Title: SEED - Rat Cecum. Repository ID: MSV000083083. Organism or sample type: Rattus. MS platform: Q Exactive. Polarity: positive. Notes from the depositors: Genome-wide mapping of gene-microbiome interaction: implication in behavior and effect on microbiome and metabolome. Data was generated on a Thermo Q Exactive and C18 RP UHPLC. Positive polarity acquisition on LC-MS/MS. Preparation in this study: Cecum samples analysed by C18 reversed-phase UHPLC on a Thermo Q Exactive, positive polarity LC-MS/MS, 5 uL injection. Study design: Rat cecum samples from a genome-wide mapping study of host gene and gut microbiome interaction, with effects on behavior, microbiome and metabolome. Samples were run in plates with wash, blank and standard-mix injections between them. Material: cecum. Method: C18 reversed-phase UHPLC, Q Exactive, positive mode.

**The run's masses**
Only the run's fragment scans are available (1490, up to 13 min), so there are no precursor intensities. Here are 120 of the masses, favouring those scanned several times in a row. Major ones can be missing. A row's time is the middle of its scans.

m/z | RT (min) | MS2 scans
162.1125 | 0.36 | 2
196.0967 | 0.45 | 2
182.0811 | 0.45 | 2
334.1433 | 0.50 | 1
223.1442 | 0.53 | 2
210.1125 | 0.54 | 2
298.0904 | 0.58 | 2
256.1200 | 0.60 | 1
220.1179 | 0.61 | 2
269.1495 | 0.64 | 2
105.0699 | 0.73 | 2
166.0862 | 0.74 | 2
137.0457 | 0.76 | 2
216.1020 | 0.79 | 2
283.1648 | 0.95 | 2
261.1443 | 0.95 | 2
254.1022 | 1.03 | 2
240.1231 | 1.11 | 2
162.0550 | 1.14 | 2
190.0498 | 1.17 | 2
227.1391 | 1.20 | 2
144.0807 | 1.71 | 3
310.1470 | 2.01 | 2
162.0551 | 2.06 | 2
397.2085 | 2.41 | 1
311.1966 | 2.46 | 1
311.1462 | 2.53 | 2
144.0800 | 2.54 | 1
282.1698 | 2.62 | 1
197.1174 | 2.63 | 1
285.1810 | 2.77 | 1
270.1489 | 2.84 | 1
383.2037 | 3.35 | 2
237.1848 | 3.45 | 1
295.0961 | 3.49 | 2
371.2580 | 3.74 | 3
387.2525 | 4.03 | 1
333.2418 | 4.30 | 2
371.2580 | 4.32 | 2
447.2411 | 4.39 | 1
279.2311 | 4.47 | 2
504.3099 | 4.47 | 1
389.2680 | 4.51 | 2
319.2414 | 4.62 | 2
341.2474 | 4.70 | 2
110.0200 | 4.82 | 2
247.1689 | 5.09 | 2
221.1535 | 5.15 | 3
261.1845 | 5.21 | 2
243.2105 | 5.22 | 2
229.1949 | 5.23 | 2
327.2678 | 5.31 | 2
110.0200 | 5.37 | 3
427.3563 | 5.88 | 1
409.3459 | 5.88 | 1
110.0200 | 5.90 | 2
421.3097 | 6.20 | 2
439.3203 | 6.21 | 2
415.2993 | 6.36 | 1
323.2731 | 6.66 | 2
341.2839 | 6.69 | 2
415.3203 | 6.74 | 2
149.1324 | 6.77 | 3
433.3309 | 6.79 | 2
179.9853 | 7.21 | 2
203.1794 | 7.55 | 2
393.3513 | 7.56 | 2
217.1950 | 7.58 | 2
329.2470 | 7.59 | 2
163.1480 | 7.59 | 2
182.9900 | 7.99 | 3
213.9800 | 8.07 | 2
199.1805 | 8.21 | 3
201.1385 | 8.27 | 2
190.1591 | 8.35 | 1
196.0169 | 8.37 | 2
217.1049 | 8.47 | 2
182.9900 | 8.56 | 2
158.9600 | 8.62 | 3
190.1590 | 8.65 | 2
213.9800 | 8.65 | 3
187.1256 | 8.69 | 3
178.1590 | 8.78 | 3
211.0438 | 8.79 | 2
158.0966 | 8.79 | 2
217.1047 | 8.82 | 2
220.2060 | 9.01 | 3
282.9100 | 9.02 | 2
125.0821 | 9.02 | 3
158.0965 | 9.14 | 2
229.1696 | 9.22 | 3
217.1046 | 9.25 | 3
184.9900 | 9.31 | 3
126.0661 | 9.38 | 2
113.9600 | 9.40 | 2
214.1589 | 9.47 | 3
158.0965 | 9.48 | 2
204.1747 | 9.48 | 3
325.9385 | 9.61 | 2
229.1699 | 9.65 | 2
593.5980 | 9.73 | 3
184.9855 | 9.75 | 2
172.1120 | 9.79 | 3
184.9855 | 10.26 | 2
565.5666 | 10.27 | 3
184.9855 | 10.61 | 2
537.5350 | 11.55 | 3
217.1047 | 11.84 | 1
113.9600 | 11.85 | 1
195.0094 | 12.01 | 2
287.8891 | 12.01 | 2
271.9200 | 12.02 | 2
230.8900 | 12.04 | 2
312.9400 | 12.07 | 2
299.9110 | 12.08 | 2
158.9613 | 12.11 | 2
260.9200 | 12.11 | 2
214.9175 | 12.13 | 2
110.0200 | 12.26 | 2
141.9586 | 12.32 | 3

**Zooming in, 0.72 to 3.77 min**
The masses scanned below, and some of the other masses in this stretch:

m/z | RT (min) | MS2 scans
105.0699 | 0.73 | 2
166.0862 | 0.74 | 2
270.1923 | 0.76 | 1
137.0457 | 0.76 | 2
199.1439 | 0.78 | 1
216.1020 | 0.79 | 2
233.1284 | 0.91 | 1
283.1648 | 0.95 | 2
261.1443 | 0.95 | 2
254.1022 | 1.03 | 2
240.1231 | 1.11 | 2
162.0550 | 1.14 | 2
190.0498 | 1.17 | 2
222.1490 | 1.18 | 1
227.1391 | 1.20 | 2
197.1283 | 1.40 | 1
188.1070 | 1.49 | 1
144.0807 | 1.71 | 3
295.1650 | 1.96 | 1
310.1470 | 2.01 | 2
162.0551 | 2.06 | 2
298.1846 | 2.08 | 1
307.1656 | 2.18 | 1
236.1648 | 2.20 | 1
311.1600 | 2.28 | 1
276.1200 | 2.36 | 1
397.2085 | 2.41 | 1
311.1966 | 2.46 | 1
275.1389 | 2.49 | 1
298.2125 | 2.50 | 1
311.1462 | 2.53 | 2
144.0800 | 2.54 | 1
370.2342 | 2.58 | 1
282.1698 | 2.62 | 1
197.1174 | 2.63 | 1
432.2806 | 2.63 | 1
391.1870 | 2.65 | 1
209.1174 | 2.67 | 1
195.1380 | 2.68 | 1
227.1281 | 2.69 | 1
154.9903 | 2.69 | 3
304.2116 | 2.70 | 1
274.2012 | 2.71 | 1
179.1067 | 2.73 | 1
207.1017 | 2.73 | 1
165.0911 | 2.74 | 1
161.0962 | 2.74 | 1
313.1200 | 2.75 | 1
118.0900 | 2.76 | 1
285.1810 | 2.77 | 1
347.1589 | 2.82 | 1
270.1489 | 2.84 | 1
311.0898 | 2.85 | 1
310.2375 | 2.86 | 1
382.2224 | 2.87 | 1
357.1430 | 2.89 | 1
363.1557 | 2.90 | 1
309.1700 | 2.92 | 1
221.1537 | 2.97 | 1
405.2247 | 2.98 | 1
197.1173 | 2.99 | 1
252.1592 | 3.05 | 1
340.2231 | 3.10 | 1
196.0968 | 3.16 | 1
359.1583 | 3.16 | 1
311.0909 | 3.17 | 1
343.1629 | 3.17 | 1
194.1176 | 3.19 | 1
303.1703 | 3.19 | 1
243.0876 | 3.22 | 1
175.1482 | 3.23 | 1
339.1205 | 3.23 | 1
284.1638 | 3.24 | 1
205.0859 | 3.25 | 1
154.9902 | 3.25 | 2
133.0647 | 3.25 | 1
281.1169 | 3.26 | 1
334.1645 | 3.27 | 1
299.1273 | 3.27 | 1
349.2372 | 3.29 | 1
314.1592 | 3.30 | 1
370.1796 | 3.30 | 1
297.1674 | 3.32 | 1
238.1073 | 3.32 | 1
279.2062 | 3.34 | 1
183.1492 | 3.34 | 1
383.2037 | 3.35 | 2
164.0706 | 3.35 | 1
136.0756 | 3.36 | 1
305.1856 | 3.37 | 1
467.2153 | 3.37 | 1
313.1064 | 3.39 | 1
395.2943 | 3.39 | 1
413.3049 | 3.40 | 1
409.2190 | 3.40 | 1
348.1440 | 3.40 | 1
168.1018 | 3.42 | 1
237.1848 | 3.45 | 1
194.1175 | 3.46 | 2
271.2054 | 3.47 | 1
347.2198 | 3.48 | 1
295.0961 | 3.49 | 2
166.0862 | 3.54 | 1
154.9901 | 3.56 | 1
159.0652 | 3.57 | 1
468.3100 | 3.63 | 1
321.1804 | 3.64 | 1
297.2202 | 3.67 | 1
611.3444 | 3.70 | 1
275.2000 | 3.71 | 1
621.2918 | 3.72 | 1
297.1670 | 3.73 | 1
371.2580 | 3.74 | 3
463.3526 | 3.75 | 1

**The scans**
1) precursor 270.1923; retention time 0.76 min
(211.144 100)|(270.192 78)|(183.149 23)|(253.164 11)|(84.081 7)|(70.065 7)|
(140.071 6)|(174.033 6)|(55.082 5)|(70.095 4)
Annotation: Ion C12H24N5O2+, likely [M+H]+ of C12H23N5O2; structure open. A better scan would help confirm this. (p = 0.70).
Peaks: 70.065 = C4H8N+; 84.081 = C5H10N+; 140.071 = C7H10NO2+; 183.149 = C10H19N2O+; 211.144 = C11H19N2O2+; 270.192 = precursor
Structure candidates for C12H23N5O2 [M+H]+, most likely first: cyclo(L-Leu-Arg), CC(C)CC1NC(=O)C(CCCNC(=N)N)NC1=O, p=21%; CCC(C)C1NC(=O)C(CCCNC(=N)N)NC1=O (in silico), p=3%; not listed, p=76%

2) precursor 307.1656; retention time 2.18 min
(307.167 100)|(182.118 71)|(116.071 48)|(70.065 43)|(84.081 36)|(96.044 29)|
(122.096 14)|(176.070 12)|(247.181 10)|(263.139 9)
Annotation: Fragments with one fitting formula: 122.096 C8H12N+, 116.071 C5H10NO2+, 96.044 C5H6NO+, 84.081 C5H10N+, 70.065 C4H8N+. Formula: undetermined. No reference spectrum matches.

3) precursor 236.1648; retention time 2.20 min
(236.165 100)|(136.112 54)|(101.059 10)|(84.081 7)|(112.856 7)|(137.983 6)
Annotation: Ion formula probably C14H22NO2+. (p = 0.68).
Peaks: 84.081 = C5H10N+; 101.059 = C5H9O2+; 136.112 = C9H14N+; 236.165 = precursor

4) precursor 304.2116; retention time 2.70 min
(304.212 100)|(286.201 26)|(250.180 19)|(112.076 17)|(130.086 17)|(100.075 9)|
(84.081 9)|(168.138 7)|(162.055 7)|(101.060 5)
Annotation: Ion C15H30NO5+, likely [M+H]+ of C15H29NO5; structure open. (p = 0.95).
Peaks: 84.081 = C5H10N+; 100.075 = C5H10NO+; 101.060 = C5H9O2+; 112.076 = C6H10NO+; 130.086 = C6H12NO2+; 168.138 = C10H18NO+; 250.180 = C15H24NO2+; 286.201 = C15H28NO4+; 304.212 = precursor

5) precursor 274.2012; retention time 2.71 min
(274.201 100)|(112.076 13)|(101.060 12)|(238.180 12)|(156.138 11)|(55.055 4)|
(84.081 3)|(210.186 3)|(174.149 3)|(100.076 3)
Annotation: Ion formula C14H28NO4+; adduct and structure open. (p = 1.00). Likely class: Fatty Acyls.
Peaks: 55.055 = C4H7+; 84.081 = C5H10N+; 100.076 = C5H10NO+; 101.060 = C5H9O2+; 112.076 = C6H10NO+; 156.138 = C9H18NO+; 174.149 = C9H20NO2+; 210.186 = C13H24NO+; 238.180 = C14H24NO2+; 274.201 = precursor

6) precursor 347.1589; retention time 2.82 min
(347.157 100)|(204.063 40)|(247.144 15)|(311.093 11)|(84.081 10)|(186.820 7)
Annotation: Ion formula probably C16H24N2NaO5+. (p = 0.53).
Peaks: 84.081 = C5H10N+; 204.063 = C9H11NNaO3+; 247.144 = C14H19N2O2+; 347.157 = precursor

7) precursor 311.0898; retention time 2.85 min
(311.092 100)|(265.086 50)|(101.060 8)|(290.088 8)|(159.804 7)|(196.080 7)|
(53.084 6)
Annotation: Ion formula C18H15O5+; adduct and structure open. A better scan would help confirm this. (p = 0.93).
Peaks: 265.086 = C17H13O3+; 311.092 = precursor

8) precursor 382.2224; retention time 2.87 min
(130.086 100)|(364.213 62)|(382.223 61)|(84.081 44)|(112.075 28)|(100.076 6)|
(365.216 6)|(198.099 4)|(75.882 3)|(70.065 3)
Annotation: Ion C20H32NO6+, likely [M+H]+ of C20H31NO6; structure open. (p = 0.96). Likely class: Prenol lipids.
Peaks: 84.081 = C5H10N+; 100.076 = C5H10NO+; 112.075 = C6H10NO+; 130.086 = C6H12NO2+; 364.213 = C20H30NO5+; 382.223 = precursor

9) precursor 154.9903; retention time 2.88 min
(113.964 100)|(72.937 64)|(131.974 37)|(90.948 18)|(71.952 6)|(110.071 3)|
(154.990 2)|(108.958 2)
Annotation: Reads as inorganic or metal-containing ion. (p = 0.80)

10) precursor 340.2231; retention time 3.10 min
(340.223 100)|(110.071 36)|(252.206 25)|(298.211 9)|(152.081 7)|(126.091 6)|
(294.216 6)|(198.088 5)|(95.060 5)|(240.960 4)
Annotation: Ion C17H30N3O4+, likely [M+H]+ of C17H29N3O4; structure open. (p = 0.95). Likely class: Carboxylic acids and derivatives.
Peaks: 95.060 = C5H7N2+; 110.071 = C5H8N3+; 126.091 = C7H12NO+; 152.081 = C7H10N3O+; 198.088 = C8H12N3O3+; 252.206 = C14H26N3O+; 298.211 = C15H28N3O3+; 340.223 = precursor
Structure candidates for C17H29N3O4 [M+H]+, most likely first: CCCCCCC(CCO)n1cnc(CC(NC(C)=O)C(=O)O)c1 (in silico), p=10%; CCCCCCCCC(O)CC(=O)NC(Cc1cnc[nH]1)C(=O)O (in silico), p=7%; CCCCCC(O)C(CC)n1cnc(CC(NC(C)=O)C(=O)O)c1 (in silico), p=3%; not listed, p=80%

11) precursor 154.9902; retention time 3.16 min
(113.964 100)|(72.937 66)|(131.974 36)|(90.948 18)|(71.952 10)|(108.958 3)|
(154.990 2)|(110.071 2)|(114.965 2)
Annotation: Reads as inorganic or metal-containing ion. (p = 0.80)

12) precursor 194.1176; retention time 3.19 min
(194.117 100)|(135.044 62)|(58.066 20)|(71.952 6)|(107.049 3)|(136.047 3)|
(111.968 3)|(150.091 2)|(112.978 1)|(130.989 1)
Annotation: [M]+ of C11H16NO2; best candidate, uncertain: (4-carboxyphenyl)methyl-trimethylazanium, C[N+](C)(C)Cc1ccc(C(=O)O)cc1. (p = 0.57).
Peaks: 58.066 = C3H8N+; 107.049 = C7H7O+; 135.044 = C8H7O2+; 194.117 = precursor
Structure candidates for C11H16NO2 [M]+, most likely first: (4-carboxyphenyl)methyl-trimethylazanium, C[N+](C)(C)Cc1ccc(C(=O)O)cc1, p=57%; (3-carboxyphenyl)methyl-trimethylazanium, C[N+](C)(C)Cc1cccc(C(=O)O)c1, p=6%; not listed, p=37%

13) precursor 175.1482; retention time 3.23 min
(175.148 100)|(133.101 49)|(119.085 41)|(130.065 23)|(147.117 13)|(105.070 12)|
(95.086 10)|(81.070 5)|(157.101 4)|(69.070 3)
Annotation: Ion formula C13H19+; adduct and structure open. (p = 0.98).
Peaks: 69.070 = C5H9+; 81.070 = C6H9+; 95.086 = C7H11+; 105.070 = C8H9+; 119.085 = C9H11+; 133.101 = C10H13+; 147.117 = C11H15+; 175.148 = precursor

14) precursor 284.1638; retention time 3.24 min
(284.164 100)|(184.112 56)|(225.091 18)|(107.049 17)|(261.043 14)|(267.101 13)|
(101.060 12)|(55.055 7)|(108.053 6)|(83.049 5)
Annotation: Ion formula C18H22NO2+; adduct and structure open. (p = 0.98).
Peaks: 55.055 = C4H7+; 83.049 = C5H7O+; 101.060 = C5H9O2+; 107.049 = C7H7O+; 184.112 = C13H14N+; 225.091 = C15H13O2+; 284.164 = precursor

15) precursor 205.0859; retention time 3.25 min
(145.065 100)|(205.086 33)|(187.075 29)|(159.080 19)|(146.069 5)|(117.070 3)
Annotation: Ion formula C12H13O3+; adduct and structure open. (p = 1.00).
Peaks: 145.065 = C10H9O+; 159.080 = C11H11O+; 187.075 = C12H11O2+; 205.086 = precursor

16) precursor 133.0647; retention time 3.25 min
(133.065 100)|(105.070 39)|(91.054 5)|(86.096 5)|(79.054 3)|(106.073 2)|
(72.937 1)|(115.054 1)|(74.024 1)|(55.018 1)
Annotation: Level 2: cinnamaldehyde | C9H8O | [M+H]+ | O=CC=Cc1ccccc1. (Phenylpropanoids and polyketides / Cinnamaldehydes).
Peaks: 55.018 = C3H3O+; 79.054 = C6H7+; 91.054 = C7H7+; 105.070 = C8H9+; 115.054 = C9H7+; 133.065 = precursor

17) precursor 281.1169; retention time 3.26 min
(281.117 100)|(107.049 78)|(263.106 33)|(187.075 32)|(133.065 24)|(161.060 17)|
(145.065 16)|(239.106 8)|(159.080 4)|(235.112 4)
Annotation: Ion formula C18H17O3+; adduct and structure open. (p = 1.00).
Peaks: 107.049 = C7H7O+; 133.065 = C9H9O+; 145.065 = C10H9O+; 159.080 = C11H11O+; 161.060 = C10H9O2+; 187.075 = C12H11O2+; 235.112 = C17H15O+; 239.106 = C16H15O2+; 263.106 = C18H15O2+; 281.117 = precursor

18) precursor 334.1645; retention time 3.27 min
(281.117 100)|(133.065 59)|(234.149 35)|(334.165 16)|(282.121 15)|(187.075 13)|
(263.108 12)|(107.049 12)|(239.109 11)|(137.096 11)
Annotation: Ion formula C18H24NO5+; adduct and structure open. (p = 1.00).
Peaks: 107.049 = C7H7O+; 133.065 = C9H9O+; 137.096 = C9H13O+; 187.075 = C12H11O2+; 234.149 = C14H20NO2+; 281.117 = C18H17O3+; 334.165 = precursor

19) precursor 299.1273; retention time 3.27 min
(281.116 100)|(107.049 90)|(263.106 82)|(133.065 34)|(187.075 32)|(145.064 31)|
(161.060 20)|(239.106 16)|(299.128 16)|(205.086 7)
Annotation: Putatively Enterolactone (C18H18O4, [M+H]+): O=C1OCC(Cc2cccc(O)c2)C1Cc1cccc(O)c1. (Furanoid lignans).
Peaks: 107.049 = C7H7O+ (piece *Cc1cccc(O)c1); 133.065 = C9H9O+; 145.064 = C10H9O+; 161.060 = C10H9O2+; 187.075 = C12H11O2+; 205.086 = C12H13O3+; 239.106 = C16H15O2+; 263.106 = C18H15O2+; 281.116 = C18H17O3+; 299.128 = precursor

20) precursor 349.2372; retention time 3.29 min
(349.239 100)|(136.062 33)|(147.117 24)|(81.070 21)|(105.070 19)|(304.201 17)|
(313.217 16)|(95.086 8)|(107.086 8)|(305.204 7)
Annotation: Mass differences fit 2 H2O to 313.217. Fragments with one fitting formula: 147.117 C11H15+, 136.062 C5H6N5+, 107.086 C8H11+, 105.070 C8H9+, 95.086 C7H11+, 81.070 C6H9+. Formula: undetermined. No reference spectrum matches.

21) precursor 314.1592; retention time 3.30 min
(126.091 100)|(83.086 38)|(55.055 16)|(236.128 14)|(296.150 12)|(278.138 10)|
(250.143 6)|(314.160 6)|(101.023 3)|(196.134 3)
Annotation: Ion formula C15H24NO6+; adduct and structure open. (p = 0.97). Likely class: Carboxylic acids and derivatives.
Peaks: 55.055 = C4H7+; 83.086 = C6H11+; 126.091 = C7H12NO+; 236.128 = C13H18NO3+; 250.143 = C14H20NO3+; 278.138 = C15H20NO4+; 296.150 = C15H22NO5+; 314.160 = precursor

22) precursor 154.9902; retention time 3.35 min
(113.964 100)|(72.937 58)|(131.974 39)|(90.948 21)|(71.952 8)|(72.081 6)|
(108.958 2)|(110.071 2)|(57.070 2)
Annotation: Reads as inorganic or metal-containing ion. (p = 0.80)

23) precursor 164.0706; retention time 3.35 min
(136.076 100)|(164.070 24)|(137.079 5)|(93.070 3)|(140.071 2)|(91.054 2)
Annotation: Ion formula C9H10NO2+; adduct and structure open. (p = 0.99).
Peaks: 136.076 = C8H10NO+; 164.070 = precursor

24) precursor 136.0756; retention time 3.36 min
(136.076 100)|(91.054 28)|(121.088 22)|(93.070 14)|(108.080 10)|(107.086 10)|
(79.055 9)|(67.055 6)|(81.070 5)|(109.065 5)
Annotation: Ion formula C8H10NO+; adduct and structure open. (p = 1.00).
Peaks: 67.055 = C5H7+; 79.055 = C6H7+; 81.070 = C6H9+; 91.054 = C7H7+; 93.070 = C7H9+; 108.080 = C7H10N+; 109.065 = C7H9O+; 136.076 = precursor

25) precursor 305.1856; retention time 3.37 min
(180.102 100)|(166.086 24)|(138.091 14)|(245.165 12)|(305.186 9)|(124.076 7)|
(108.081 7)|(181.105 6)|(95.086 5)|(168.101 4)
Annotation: Ion formula C17H25N2O3+; adduct and structure open. (p = 0.98).
Peaks: 95.086 = C7H11+; 108.081 = C7H10N+; 124.076 = C7H10NO+; 138.091 = C8H12NO+; 166.086 = C9H12NO2+; 180.102 = C10H14NO2+; 245.165 = C15H21N2O+; 305.186 = precursor

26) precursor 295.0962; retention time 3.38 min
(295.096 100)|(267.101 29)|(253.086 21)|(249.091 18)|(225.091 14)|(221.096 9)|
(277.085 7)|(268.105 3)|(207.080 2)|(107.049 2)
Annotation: Ion formula C18H15O4+; adduct and structure open. (p = 1.00).
Peaks: 107.049 = C7H7O+; 207.080 = C15H11O+; 221.096 = C16H13O+; 225.091 = C15H13O2+; 249.091 = C17H13O2+; 253.086 = C16H13O3+; 267.101 = C17H15O3+; 277.085 = C18H13O3+; 295.096 = precursor

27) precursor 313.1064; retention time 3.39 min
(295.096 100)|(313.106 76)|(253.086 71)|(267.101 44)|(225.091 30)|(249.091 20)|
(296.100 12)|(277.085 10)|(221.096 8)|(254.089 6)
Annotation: Ion C18H17O5+, likely [M+H]+ of C18H16O5; structure open. (p = 0.90).
Peaks: 221.096 = C16H13O+; 225.091 = C15H13O2+; 249.091 = C17H13O2+; 253.086 = C16H13O3+; 267.101 = C17H15O3+; 277.085 = C18H13O3+; 295.096 = C18H15O4+; 313.106 = precursor

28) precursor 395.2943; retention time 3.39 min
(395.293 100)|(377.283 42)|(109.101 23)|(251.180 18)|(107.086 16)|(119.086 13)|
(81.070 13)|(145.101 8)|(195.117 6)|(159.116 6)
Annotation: Ion formula C27H39O2+; adduct and structure open. (p = 0.99). Likely class: Steroids and steroid derivatives.
Peaks: 81.070 = C6H9+; 107.086 = C8H11+; 109.101 = C8H13+; 119.086 = C9H11+; 145.101 = C11H13+; 159.116 = C12H15+; 195.117 = C15H15+; 251.180 = C19H23+; 377.283 = C27H37O+; 395.293 = precursor

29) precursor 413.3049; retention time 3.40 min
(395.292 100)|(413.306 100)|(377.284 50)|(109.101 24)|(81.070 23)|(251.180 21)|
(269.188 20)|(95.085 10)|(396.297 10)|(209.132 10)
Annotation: Ion C27H41O3+, likely [M+H-2H2O]+ of C27H44O5; structure open.

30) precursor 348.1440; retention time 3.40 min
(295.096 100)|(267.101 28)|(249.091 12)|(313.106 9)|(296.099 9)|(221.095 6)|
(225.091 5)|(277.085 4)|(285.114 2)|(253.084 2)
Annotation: Ion formula C18H22NO6+; adduct and structure open. (p = 0.99).
Peaks: 221.095 = C16H13O+; 225.091 = C15H13O2+; 249.091 = C17H13O2+; 267.101 = C17H15O3+; 295.096 = C18H15O4+; 313.106 = C18H17O5+

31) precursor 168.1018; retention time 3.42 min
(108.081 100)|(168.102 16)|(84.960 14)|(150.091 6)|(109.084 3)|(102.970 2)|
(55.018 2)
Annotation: Ion C9H14NO2+, likely [M+H]+ of C9H13NO2; structure open. (p = 0.99).
Peaks: 108.081 = C7H10N+; 150.091 = C9H12NO+; 168.102 = precursor

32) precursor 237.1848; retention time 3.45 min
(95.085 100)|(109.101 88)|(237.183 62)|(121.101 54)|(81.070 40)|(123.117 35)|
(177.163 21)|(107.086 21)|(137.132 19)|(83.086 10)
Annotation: Ion formula C15H25O2+; adduct and structure open. (p = 1.00).
Peaks: 81.070 = C6H9+; 83.086 = C6H11+; 95.085 = C7H11+; 107.086 = C8H11+; 109.101 = C8H13+; 121.101 = C9H13+; 123.117 = C9H15+; 137.132 = C10H17+; 177.163 = C13H21+; 237.183 = precursor

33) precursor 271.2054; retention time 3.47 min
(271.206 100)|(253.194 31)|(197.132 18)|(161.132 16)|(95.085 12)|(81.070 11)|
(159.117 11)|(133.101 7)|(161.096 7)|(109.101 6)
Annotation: Ion formula C19H27O+; adduct and structure open. (p = 1.00). Likely class: Steroids and steroid derivatives.
Peaks: 81.070 = C6H9+; 95.085 = C7H11+; 109.101 = C8H13+; 133.101 = C10H13+; 159.117 = C12H15+; 161.096 = C11H13O+; 161.132 = C12H17+; 197.132 = C15H17+; 253.194 = C19H25+; 271.206 = precursor

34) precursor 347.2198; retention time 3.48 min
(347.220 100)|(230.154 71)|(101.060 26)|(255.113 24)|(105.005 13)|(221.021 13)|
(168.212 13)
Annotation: Ion formula C21H31O4+; adduct and structure open. A better scan would help confirm this.

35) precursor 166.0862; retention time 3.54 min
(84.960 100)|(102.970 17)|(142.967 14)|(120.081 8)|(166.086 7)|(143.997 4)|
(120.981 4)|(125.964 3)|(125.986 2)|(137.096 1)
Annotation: Ion formula C9H12NO2+; adduct and structure open. Much of the strong signal is not assigned to this ion.

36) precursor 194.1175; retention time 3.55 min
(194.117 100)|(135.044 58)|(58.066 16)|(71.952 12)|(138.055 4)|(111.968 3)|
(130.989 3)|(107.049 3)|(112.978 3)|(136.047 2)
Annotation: Ion C11H16NO2+, likely [M]+ of C11H16NO2; structure open. (p = 0.80).
Peaks: 58.066 = C3H8N+; 107.049 = C7H7O+; 135.044 = C8H7O2+; 138.055 = C7H8NO2+; 194.117 = precursor
Structure candidates for C11H16NO2 [M]+, most likely first: (4-carboxyphenyl)methyl-trimethylazanium, C[N+](C)(C)Cc1ccc(C(=O)O)cc1, p=48%; (3-carboxyphenyl)methyl-trimethylazanium, C[N+](C)(C)Cc1cccc(C(=O)O)c1, p=3%; not listed, p=49%

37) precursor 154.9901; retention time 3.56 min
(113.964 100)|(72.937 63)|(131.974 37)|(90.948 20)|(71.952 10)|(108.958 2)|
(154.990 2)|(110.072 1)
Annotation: Reads as inorganic or metal-containing ion. (p = 0.80)

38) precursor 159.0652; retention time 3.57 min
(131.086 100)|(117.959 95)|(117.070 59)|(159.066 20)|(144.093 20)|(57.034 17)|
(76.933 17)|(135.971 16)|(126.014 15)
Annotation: Ion formula probably C7H11O4+. A better scan would help confirm this.

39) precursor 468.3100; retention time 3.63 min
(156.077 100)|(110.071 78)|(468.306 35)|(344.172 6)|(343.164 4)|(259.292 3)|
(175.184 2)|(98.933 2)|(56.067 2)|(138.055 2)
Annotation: Fragments with one fitting formula: 156.077 C6H10N3O2+, 110.071 C5H8N3+. Formula: undetermined. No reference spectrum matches.

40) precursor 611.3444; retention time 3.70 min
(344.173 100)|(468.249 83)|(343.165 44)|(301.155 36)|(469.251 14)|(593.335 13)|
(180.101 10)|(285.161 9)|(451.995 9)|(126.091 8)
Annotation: Ion C33H47N4O7+, likely [M+H]+ of C33H46N4O7; structure open. (p = 0.94). Likely class: Tetrapyrroles and derivatives.
Peaks: 126.091 = C7H12NO+; 301.155 = C17H21N2O3+; 343.165 = C19H23N2O4+; 344.173 = C19H24N2O4+•; 468.249 = C26H34N3O5+; 593.335 = C33H45N4O6+

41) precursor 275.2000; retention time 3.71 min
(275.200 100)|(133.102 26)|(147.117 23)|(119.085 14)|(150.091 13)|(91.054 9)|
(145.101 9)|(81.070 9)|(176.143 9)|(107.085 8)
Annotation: Ion formula probably C18H27O2+. May be an in-source fragment. (p = 0.90).
Peaks: 81.070 = C6H9+; 91.054 = C7H7+; 107.085 = C8H11+; 119.085 = C9H11+; 133.102 = C10H13+; 145.101 = C11H13+; 147.117 = C11H15+; 275.200 = precursor

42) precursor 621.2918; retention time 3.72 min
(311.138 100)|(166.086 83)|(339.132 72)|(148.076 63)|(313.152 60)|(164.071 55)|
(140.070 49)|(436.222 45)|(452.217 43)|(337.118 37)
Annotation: Ion C33H41N4O8+, likely [M+H]+ of C33H40N4O8; structure open. (p = 0.96).
Peaks: 140.070 = C7H10NO2+; 148.076 = C9H10NO+; 164.071 = C9H10NO2+; 166.086 = C9H12NO2+; 311.138 = C18H19N2O3+; 313.152 = C15H23NO6+•; 337.118 = C19H17N2O4+; 339.132 = C16H21NO7+•; 436.222 = C25H30N3O4+; 452.217 = C25H30N3O5+

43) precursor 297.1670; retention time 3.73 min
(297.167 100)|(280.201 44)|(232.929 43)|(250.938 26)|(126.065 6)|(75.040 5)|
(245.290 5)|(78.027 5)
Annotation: Reads as inorganic or metal-containing ion. A better scan would help confirm this. (p = 0.78)

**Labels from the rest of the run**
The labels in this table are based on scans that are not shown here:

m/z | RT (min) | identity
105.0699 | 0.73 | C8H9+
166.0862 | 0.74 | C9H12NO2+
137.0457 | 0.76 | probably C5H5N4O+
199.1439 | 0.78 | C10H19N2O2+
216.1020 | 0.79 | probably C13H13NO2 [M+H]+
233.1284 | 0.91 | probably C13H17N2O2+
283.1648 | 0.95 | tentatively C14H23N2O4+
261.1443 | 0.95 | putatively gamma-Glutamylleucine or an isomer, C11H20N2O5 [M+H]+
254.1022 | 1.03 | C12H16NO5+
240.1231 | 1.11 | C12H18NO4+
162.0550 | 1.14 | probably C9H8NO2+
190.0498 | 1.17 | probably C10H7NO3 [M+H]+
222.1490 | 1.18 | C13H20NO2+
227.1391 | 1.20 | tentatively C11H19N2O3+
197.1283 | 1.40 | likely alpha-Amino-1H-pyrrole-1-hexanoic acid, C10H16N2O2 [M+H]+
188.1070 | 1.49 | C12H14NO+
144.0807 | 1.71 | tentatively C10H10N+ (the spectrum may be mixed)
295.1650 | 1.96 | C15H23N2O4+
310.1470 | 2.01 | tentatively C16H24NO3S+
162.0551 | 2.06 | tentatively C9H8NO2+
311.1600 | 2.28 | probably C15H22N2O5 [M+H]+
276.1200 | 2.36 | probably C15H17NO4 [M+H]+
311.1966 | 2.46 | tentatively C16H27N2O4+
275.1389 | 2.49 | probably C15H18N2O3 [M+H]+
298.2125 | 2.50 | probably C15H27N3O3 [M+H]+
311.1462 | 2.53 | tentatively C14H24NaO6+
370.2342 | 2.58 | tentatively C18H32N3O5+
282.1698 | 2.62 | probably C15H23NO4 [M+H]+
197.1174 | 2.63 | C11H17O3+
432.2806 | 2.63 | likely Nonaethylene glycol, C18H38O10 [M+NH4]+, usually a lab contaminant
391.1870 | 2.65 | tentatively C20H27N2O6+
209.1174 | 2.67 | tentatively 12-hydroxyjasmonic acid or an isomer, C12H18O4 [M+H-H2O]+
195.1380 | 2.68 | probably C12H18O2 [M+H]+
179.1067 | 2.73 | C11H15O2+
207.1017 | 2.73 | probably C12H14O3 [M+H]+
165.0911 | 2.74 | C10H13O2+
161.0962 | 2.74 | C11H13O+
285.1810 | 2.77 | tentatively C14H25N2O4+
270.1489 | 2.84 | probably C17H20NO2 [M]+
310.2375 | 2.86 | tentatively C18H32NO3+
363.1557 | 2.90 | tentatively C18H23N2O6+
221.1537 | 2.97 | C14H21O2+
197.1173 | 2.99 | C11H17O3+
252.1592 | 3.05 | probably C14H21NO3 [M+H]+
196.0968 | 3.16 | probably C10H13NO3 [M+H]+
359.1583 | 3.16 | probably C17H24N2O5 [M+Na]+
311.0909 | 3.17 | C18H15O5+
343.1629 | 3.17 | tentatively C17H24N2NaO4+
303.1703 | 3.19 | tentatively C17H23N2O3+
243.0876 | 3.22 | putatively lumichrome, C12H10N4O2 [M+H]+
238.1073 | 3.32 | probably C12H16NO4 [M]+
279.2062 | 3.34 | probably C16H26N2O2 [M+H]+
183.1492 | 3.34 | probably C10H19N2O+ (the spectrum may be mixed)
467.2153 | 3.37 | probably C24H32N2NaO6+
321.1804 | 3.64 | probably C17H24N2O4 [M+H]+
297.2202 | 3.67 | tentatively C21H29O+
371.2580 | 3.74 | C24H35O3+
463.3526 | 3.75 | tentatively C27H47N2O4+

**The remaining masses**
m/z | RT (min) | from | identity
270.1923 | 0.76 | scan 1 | probably C12H23N5O2 [M+H]+
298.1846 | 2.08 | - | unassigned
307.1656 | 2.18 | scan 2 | unassigned
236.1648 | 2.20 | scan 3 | tentatively C14H22NO2+
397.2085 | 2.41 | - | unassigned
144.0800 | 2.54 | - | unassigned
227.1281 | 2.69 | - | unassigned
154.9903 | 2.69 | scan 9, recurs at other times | probably an inorganic or metal-containing ion (perhaps background, or a peak's tail)
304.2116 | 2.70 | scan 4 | probably C15H29NO5 [M+H]+
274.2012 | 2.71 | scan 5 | C14H28NO4+
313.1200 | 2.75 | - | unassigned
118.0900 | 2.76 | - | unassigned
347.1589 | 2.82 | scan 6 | tentatively C16H24N2NaO5+
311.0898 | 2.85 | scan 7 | probably C18H15O5+
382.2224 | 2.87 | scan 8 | probably C20H31NO6 [M+H]+
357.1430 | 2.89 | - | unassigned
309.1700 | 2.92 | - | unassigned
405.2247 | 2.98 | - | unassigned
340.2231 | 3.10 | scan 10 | probably C17H29N3O4 [M+H]+
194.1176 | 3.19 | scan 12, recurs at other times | tentatively (4-carboxyphenyl)methyl-trimethylazanium, C11H16NO2 [M]+, usually a lab contaminant (perhaps background, or a peak's tail)
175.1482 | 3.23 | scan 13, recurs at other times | C13H19+ (perhaps background, or a peak's tail)
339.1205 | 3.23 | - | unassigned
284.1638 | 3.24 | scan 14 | C18H22NO2+
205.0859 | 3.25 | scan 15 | C12H13O3+
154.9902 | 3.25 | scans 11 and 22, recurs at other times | probably an inorganic or metal-containing ion (perhaps background, or a peak's tail)
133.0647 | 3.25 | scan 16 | putatively cinnamaldehyde, C9H8O [M+H]+
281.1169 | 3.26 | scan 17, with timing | probably [M+H-H2O]+ of the molecule that gives 299.1273 (putatively Enterolactone)
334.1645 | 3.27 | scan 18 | C18H24NO5+
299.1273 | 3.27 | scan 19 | putatively Enterolactone, C18H18O4 [M+H]+
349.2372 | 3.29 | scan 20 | unassigned
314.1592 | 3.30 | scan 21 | C15H24NO6+
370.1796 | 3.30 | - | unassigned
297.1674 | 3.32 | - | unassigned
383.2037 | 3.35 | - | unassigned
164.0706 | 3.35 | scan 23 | C9H10NO2+
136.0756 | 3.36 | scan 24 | C8H10NO+
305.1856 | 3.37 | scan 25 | C17H25N2O3+
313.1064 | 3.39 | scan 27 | probably C18H16O5 [M+H]+
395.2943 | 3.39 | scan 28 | C27H39O2+
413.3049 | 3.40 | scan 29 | probably C27H44O5 [M+H-2H2O]+
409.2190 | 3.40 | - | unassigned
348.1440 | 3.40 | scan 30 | C18H22NO6+
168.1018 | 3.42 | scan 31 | probably C9H13NO2 [M+H]+
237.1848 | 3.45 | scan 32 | C15H25O2+
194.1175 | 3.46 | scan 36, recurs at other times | probably C11H16NO2 [M]+ (perhaps background, or a peak's tail)
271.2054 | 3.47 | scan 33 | C19H27O+
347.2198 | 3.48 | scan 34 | probably C21H31O4+
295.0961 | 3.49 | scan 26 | C18H15O4+
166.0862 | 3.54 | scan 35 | probably C9H12NO2+ (the spectrum may be mixed)
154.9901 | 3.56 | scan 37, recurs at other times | probably an inorganic or metal-containing ion (perhaps background, or a peak's tail)
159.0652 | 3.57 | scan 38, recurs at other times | tentatively C7H11O4+ (perhaps background, or a peak's tail)
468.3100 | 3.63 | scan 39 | unassigned
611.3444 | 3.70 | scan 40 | probably C33H46N4O7 [M+H]+
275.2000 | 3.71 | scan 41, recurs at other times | tentatively C18H27O2+ (perhaps background, or a peak's tail)
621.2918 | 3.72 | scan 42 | probably C33H40N4O8 [M+H]+
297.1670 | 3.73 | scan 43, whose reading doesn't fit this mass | unassigned

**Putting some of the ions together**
- At 3.27 min, 2 masses probably come from one molecule, putatively Enterolactone (C18H18O4): 299.1273 [M+H]+ and 281.1169 [M+H-H2O]+.